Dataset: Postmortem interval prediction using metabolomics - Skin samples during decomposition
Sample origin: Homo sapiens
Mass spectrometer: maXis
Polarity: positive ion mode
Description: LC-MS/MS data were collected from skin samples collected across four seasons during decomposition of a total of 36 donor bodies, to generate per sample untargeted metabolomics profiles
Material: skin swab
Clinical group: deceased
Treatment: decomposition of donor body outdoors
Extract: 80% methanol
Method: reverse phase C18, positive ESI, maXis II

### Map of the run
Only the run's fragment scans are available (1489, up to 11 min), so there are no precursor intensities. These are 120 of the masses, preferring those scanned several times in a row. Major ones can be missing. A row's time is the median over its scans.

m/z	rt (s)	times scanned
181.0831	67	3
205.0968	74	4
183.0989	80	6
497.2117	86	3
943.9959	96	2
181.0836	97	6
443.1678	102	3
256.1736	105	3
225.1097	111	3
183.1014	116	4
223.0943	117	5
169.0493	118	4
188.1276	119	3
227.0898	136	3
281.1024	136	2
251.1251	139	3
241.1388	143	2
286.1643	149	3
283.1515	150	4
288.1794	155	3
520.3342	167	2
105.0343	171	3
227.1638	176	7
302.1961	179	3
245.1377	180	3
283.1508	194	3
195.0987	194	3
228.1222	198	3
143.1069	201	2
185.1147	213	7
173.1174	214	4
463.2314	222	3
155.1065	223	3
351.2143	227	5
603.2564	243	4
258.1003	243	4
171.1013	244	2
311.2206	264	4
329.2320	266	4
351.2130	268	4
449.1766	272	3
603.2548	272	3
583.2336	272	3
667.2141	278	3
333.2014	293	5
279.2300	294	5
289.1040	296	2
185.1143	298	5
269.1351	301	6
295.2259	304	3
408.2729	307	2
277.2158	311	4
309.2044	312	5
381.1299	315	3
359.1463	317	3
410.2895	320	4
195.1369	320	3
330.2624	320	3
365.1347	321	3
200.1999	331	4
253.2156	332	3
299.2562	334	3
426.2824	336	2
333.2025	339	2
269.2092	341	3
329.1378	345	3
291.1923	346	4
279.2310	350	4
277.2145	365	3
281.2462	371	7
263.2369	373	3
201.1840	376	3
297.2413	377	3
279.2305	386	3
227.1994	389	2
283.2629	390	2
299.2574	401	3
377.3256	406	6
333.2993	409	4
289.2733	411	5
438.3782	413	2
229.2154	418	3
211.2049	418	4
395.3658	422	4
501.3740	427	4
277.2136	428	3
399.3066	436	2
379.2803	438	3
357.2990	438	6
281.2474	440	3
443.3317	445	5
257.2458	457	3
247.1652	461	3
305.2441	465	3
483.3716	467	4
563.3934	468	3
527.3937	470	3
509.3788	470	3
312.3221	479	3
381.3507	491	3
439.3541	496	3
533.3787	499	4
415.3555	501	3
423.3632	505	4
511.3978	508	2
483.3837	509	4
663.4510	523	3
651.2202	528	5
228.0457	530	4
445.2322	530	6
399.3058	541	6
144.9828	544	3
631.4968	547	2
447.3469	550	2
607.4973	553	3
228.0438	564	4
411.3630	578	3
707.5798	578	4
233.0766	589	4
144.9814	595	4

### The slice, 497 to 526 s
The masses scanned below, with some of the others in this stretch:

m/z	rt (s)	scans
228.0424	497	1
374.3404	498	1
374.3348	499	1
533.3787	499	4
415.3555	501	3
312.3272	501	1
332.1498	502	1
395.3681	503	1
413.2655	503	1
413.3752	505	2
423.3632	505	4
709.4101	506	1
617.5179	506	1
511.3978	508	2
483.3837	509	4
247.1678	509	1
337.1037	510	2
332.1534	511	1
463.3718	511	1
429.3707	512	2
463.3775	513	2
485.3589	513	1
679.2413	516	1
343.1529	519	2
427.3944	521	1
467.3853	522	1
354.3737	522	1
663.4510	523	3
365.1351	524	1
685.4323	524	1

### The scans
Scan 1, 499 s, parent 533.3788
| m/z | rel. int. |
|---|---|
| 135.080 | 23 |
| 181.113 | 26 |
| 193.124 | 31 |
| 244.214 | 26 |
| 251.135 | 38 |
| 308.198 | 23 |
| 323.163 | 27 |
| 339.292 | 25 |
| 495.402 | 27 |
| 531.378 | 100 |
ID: Tentative composition C30H54NaO6+. Another ion of the same compound would help confirm this.

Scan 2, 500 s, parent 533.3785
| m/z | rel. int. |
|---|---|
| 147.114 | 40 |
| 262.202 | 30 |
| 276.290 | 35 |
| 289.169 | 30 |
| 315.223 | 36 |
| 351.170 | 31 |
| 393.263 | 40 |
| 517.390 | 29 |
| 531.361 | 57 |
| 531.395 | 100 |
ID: Tentative composition C30H54NaO6+. Another ion of the same compound would help confirm this.

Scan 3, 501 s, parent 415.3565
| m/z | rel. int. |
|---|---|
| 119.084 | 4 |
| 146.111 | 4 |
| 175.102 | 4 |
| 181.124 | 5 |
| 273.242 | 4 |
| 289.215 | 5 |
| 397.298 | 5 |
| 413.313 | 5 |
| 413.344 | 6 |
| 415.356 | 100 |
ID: Tentative composition C28H47O2+. A better scan would help confirm this.

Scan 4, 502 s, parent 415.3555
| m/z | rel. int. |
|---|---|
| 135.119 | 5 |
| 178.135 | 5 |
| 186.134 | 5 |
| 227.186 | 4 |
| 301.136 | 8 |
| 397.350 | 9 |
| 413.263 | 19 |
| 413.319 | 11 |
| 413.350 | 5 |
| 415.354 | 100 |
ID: Tentative composition C28H47O2+. A better scan would help confirm this.

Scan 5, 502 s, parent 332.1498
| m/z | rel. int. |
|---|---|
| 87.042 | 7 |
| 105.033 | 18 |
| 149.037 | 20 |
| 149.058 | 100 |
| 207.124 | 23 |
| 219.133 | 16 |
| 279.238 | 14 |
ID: [M+NH4]+ of C18H18O5, probably Diethylene glycol dibenzoate, O=C(OCCOCCOC(=O)c1ccccc1)c1ccccc1.
Ranked candidates for C18H18O5 [M+NH4]+: Diethylene glycol dibenzoate, O=C(OCCOCCOC(=O)c1ccccc1)c1ccccc1: 0.82; none of these: 0.18
Assigned peaks: m/z 149.058 C9H9O2+ (piece *CCOC(=O)c1ccccc1); m/z 105.033 C7H5O+ benzoyl; m/z 87.042 C4H7O2+

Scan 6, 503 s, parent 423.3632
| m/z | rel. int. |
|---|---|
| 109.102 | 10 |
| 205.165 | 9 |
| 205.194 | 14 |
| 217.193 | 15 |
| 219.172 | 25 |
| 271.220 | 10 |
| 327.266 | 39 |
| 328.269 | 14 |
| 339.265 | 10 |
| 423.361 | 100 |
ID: Likely formula C30H46O ([M+H]+, ion C30H47O+). A better scan would help confirm this.
Assigned peaks: m/z 423.361 precursor; m/z 339.265 C24H35O+; m/z 327.266 C23H35O+; m/z 219.172 C15H23O+; m/z 205.194 C15H25+; m/z 109.102 C8H13+

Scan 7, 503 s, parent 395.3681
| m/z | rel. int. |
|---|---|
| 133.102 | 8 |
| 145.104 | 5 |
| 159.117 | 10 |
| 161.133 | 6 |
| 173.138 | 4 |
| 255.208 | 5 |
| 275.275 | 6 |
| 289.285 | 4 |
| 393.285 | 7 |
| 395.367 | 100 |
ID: Tentative composition C29H47+. A better scan would help confirm this.

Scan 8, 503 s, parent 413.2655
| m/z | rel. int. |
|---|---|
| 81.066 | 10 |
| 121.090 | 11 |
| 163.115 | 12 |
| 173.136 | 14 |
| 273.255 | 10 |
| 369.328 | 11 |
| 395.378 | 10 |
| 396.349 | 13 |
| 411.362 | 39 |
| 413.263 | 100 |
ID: Tentative composition C24H38NaO4+. A better scan would help confirm this.

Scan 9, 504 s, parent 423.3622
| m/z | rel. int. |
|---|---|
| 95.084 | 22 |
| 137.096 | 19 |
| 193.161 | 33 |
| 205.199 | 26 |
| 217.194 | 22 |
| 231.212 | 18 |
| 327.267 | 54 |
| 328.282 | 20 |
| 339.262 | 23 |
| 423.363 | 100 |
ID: Tentative composition C30H47O+. A better scan would help confirm this. Some main peaks are unassigned, so the spectrum may be mixed.

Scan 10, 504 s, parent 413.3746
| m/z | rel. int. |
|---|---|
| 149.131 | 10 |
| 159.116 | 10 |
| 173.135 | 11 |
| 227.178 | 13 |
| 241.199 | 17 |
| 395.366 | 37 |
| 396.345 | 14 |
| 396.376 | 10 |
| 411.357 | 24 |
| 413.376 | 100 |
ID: Composition C29H49O+; not identified further. A better scan would help confirm this.

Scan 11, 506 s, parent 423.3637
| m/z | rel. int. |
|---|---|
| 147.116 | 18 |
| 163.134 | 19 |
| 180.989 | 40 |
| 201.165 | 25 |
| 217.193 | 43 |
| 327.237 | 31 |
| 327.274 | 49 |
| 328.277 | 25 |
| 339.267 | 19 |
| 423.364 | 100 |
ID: Tentative composition C30H47O+. A better scan would help confirm this. Some main peaks are unassigned, so the spectrum may be mixed.

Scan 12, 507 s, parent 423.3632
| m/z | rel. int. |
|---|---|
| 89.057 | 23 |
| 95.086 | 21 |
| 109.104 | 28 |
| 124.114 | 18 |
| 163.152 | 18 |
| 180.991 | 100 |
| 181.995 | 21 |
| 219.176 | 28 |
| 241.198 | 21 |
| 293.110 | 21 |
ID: Tentative composition C30H47O+. A better scan would help confirm this. Some main peaks are unassigned, so the spectrum may be mixed.

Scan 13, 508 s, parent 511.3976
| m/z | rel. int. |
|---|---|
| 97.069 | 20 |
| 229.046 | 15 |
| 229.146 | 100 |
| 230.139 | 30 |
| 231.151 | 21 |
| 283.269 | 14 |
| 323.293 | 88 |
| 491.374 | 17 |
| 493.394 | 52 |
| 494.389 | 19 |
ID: Composition C30H55O6+; not identified further. A better scan would help confirm this. Some main peaks are unassigned, so the spectrum may be mixed.

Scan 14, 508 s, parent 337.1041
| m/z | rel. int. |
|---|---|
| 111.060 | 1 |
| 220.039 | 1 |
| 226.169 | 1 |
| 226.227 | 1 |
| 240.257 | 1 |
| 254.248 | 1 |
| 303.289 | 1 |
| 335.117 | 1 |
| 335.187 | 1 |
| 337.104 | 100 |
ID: Tentative composition C18H18NaO5+. Another ion of the same compound would help confirm this.

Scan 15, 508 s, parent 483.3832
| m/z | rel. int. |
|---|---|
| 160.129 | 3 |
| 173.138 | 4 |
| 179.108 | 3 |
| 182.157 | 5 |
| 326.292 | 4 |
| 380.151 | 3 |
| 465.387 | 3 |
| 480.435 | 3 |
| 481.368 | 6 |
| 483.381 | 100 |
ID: Tentative composition C30H52NaO3+. Another ion of the same compound would help confirm this.

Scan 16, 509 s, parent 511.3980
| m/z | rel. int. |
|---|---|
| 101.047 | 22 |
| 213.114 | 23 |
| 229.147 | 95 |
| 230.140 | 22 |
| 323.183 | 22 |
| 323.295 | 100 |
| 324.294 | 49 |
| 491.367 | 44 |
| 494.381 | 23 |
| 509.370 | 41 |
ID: Composition C30H55O6+; not identified further. A better scan would help confirm this. Some main peaks are unassigned, so the spectrum may be mixed.

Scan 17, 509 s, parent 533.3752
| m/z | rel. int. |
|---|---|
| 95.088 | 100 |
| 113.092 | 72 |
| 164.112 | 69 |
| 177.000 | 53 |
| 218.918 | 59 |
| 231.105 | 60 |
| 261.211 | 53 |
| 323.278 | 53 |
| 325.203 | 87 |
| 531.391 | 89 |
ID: Composition C30H54NaO6+; not identified further. Another ion of the same compound would help confirm this.

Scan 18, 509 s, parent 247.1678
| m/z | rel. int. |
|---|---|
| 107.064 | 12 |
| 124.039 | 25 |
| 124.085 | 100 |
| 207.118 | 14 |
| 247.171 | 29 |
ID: Tentative composition C12H19N6+. A better scan would help confirm this. Some main peaks are unassigned, so the spectrum may be mixed.

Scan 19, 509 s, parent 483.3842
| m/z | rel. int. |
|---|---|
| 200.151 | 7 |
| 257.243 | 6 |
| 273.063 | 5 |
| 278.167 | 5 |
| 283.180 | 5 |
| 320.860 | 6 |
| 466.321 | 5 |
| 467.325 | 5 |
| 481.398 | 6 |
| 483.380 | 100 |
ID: Tentative composition C30H52NaO3+. Another ion of the same compound would help confirm this.

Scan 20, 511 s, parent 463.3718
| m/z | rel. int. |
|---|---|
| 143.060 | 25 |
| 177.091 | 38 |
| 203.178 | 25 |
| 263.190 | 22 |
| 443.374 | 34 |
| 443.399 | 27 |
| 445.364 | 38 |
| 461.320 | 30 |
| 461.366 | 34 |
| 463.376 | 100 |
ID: Tentative composition C29H51O4+. A better scan would help confirm this. Some main peaks are unassigned, so the spectrum may be mixed.

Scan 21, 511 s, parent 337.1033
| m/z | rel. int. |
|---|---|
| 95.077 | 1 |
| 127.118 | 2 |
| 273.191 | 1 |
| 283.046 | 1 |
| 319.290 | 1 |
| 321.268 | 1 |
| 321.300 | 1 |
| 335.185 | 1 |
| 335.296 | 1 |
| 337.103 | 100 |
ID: Tentative composition C18H18NaO5+. Another ion of the same compound would help confirm this.

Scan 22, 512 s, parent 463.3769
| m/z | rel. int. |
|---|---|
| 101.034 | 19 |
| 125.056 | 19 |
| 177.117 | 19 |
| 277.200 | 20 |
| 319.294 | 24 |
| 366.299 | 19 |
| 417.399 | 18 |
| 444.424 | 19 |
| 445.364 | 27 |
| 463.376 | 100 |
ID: Tentative composition C29H51O4+. A better scan would help confirm this. Some main peaks are unassigned, so the spectrum may be mixed.

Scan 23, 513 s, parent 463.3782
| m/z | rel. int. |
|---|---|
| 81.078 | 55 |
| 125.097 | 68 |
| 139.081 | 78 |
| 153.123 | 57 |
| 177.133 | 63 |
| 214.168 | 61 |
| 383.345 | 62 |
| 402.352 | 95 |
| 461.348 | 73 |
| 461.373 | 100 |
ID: Tentative composition C29H51O4+. A better scan would help confirm this. Some main peaks are unassigned, so the spectrum may be mixed.

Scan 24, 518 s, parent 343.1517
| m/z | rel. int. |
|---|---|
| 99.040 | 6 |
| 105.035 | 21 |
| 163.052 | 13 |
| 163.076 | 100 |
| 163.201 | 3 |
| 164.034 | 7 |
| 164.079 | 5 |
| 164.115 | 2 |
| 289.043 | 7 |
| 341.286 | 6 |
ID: [M+H]+ of C20H22O5, probably Di(propylene glycol) dibenzoate, CC(COCC(C)OC(=O)c1ccccc1)OC(=O)c1ccccc1. A better scan would help confirm this.
Ranked candidates for C20H22O5 [M+H]+: Di(propylene glycol) dibenzoate, CC(COCC(C)OC(=O)c1ccccc1)OC(=O)c1ccccc1: 0.76; 2-(2-benzoyloxypropoxy)propyl benzoate, CC(COC(=O)c1ccccc1)OCC(C)OC(=O)c1ccccc1: 0.04; none of these: 0.20
Assigned peaks: m/z 163.076 C10H11O2+ (piece *CC(C)OC(=O)c1ccccc1); m/z 105.035 C7H5O+ benzoyl

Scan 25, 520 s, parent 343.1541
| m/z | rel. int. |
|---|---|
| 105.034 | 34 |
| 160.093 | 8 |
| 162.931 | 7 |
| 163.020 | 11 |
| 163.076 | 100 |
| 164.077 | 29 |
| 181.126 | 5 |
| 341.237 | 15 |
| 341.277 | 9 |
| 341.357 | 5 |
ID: [M+H]+ of C20H22O5, probably Di(propylene glycol) dibenzoate, CC(COCC(C)OC(=O)c1ccccc1)OC(=O)c1ccccc1. A better scan would help confirm this.
Ranked candidates for C20H22O5 [M+H]+: Di(propylene glycol) dibenzoate, CC(COCC(C)OC(=O)c1ccccc1)OC(=O)c1ccccc1: 0.76; 2-(2-benzoyloxypropoxy)propyl benzoate, CC(COC(=O)c1ccccc1)OCC(C)OC(=O)c1ccccc1: 0.04; none of these: 0.20
Assigned peaks: m/z 163.076 C10H11O2+ (piece *CC(C)OC(=O)c1ccccc1); m/z 105.034 C7H5O+ benzoyl

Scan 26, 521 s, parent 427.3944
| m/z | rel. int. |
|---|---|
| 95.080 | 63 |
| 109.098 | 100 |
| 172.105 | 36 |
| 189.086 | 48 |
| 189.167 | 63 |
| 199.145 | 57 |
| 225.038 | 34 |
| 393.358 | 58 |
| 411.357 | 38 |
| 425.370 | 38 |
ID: Tentative composition C30H51O+. A better scan would help confirm this. Some main peaks are unassigned, so the spectrum may be mixed.

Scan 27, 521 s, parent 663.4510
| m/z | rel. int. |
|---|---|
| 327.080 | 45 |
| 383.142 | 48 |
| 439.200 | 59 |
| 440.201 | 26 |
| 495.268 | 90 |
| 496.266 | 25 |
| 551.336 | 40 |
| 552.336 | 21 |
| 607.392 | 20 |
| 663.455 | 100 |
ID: Likely formula C42H63O4P ([M+H]+, ion C42H64O4P+).
Ranked candidates for C42H63O4P [M+H]+: Tris(2,4-di-tert-butylphenyl)phosphate, CC(C)(C)c1ccc(OP(=O)(Oc2ccc(C(C)(C)C)cc2C(C)(C)C)Oc2ccc(C(C)(C)C)cc2C(C)(C)C)c(C(C)(C)C)c1: 0.41; tris(2,5-ditert-butylphenyl) phosphate, CC(C)(C)c1ccc(C(C)(C)C)c(OP(=O)(Oc2cc(C(C)(C)C)ccc2C(C)(C)C)Oc2cc(C(C)(C)C)ccc2C(C)(C)C)c1: 0.04; tris(2,6-ditert-butylphenyl) phosphate, CC(C)(C)c1cccc(C(C)(C)C)c1OP(=O)(Oc1c(C(C)(C)C)cccc1C(C)(C)C)Oc1c(C(C)(C)C)cccc1C(C)(C)C: 0.04; CC(C)(C)c1cc(OP(=O)(Oc2ccc(C(C)(C)C)cc2C(C)(C)C)Oc2ccc(C(C)(C)C)cc2C(C)(C)C)cc(C(C)(C)C)c1: 0.03; none of these: 0.48
Assigned peaks: m/z 663.455 precursor; m/z 607.392 C38H56O4P+; m/z 495.268 C30H40O4P+; m/z 439.200 C26H32O4P+; m/z 383.142 C22H24O4P+

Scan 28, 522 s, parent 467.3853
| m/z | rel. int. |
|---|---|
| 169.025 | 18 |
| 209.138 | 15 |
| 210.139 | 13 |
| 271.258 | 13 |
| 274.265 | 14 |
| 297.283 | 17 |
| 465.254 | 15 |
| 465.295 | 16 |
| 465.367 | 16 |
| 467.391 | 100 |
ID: Composition C30H52NaO2+; not identified further. Another ion of the same compound would help confirm this.

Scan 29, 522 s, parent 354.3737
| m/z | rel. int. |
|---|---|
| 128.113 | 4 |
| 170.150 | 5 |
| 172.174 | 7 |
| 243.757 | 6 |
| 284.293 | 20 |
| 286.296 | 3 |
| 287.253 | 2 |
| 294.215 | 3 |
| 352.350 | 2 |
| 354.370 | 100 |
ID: Tentative composition C23H48NO+.

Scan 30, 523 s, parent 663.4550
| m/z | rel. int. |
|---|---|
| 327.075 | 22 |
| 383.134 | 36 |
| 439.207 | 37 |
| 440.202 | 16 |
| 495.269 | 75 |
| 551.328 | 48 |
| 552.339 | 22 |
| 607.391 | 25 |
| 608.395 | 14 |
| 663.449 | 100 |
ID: Likely formula C42H63O4P ([M+H]+, ion C42H64O4P+).
Ranked candidates for C42H63O4P [M+H]+: Tris(2,4-di-tert-butylphenyl)phosphate, CC(C)(C)c1ccc(OP(=O)(Oc2ccc(C(C)(C)C)cc2C(C)(C)C)Oc2ccc(C(C)(C)C)cc2C(C)(C)C)c(C(C)(C)C)c1: 0.43; tris(2,6-ditert-butylphenyl) phosphate, CC(C)(C)c1cccc(C(C)(C)C)c1OP(=O)(Oc1c(C(C)(C)C)cccc1C(C)(C)C)Oc1c(C(C)(C)C)cccc1C(C)(C)C: 0.04; tris(2,5-ditert-butylphenyl) phosphate, CC(C)(C)c1ccc(C(C)(C)C)c(OP(=O)(Oc2cc(C(C)(C)C)ccc2C(C)(C)C)Oc2cc(C(C)(C)C)ccc2C(C)(C)C)c1: 0.03; none of these: 0.50
Assigned peaks: m/z 663.449 precursor; m/z 607.391 C38H56O4P+; m/z 551.328 C34H48O4P+; m/z 495.269 C30H40O4P+; m/z 439.207 C26H32O4P+; m/z 327.075 C18H16O4P+

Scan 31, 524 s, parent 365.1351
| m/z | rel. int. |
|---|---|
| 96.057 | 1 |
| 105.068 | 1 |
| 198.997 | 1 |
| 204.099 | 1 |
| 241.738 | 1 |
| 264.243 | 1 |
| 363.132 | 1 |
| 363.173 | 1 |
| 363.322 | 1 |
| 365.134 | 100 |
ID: Tentative composition C20H22NaO5+. Another ion of the same compound would help confirm this.

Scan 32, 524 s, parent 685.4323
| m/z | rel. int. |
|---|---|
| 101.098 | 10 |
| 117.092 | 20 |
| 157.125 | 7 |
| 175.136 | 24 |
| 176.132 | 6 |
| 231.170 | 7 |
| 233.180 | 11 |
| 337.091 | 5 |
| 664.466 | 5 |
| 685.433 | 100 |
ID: Comes out with scan 27, and the two masses fit one molecule, C42H63O4P, as [M+H]+ there and [M+Na]+ here. So this ion is probably C42H63NaO4P+.

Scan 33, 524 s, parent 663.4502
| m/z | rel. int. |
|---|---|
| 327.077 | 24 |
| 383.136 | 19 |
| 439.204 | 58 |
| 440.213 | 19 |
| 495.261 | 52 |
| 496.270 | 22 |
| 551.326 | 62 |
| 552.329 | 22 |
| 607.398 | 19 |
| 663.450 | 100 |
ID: Tentatively Tris(2,4-di-tert-butylphenyl)phosphate, CC(C)(C)c1ccc(OP(=O)(Oc2ccc(C(C)(C)C)cc2C(C)(C)C)Oc2ccc(C(C)(C)C)cc2C(C)(C)C)c(C(C)(C)C)c1 or a related isomer (C42H63O4P, [M+H]+).
Ranked candidates for C42H63O4P [M+H]+: Tris(2,4-di-tert-butylphenyl)phosphate, CC(C)(C)c1ccc(OP(=O)(Oc2ccc(C(C)(C)C)cc2C(C)(C)C)Oc2ccc(C(C)(C)C)cc2C(C)(C)C)c(C(C)(C)C)c1: 0.43; none of these: 0.57
Assigned peaks: m/z 663.450 precursor; m/z 551.326 C34H48O4P+; m/z 495.261 C30H40O4P+; m/z 439.204 C26H32O4P+; m/z 327.077 C18H16O4P+

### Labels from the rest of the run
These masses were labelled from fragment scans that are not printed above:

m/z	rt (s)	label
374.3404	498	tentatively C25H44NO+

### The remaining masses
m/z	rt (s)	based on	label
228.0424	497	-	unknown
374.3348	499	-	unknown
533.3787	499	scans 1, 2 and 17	tentatively C30H54NaO6+
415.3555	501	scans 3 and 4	tentatively C28H47O2+
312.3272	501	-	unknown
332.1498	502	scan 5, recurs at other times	likely Diethylene glycol dibenzoate, C18H18O5 [M+NH4]+, usually a lab contaminant (perhaps background, or a peak's tail)
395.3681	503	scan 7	tentatively C29H47+
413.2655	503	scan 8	tentatively C24H38NaO4+
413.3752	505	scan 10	probably C29H49O+
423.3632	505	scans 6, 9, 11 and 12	probably C30H46O [M+H]+
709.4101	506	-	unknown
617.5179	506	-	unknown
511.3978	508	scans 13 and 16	probably C30H55O6+ (the spectrum may be mixed)
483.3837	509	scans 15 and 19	tentatively C30H52NaO3+
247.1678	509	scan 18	tentatively C12H19N6+ (the spectrum may be mixed)
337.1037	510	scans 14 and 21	tentatively C18H18NaO5+
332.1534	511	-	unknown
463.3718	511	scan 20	tentatively C29H51O4+ (the spectrum may be mixed)
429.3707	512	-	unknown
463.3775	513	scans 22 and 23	tentatively C29H51O4+ (the spectrum may be mixed)
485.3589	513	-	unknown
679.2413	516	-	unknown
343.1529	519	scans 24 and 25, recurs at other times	likely Di(propylene glycol) dibenzoate, C20H22O5 [M+H]+, usually a lab contaminant (perhaps background, or a peak's tail)
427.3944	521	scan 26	tentatively C30H51O+ (the spectrum may be mixed)
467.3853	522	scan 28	probably C30H52NaO2+
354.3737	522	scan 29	tentatively C23H48NO+
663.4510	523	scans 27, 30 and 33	tentatively Tris(2,4-di-tert-butylphenyl)phosphate or an isomer, C42H63O4P [M+H]+, usually a lab contaminant
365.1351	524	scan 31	tentatively C20H22NaO5+
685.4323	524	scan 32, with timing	probably [M+Na]+ of the molecule that gives 663.4510 (tentatively Tris(2,4-di-tert-butylphenyl)phosphate or an isomer), usually a lab contaminant

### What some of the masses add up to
- At 523 s, 2 masses probably come from one molecule, tentatively Tris(2,4-di-tert-butylphenyl)phosphate or an isomer (C42H63O4P), usually a lab contaminant: 663.4510 [M+H]+ and 685.4323 [M+Na]+.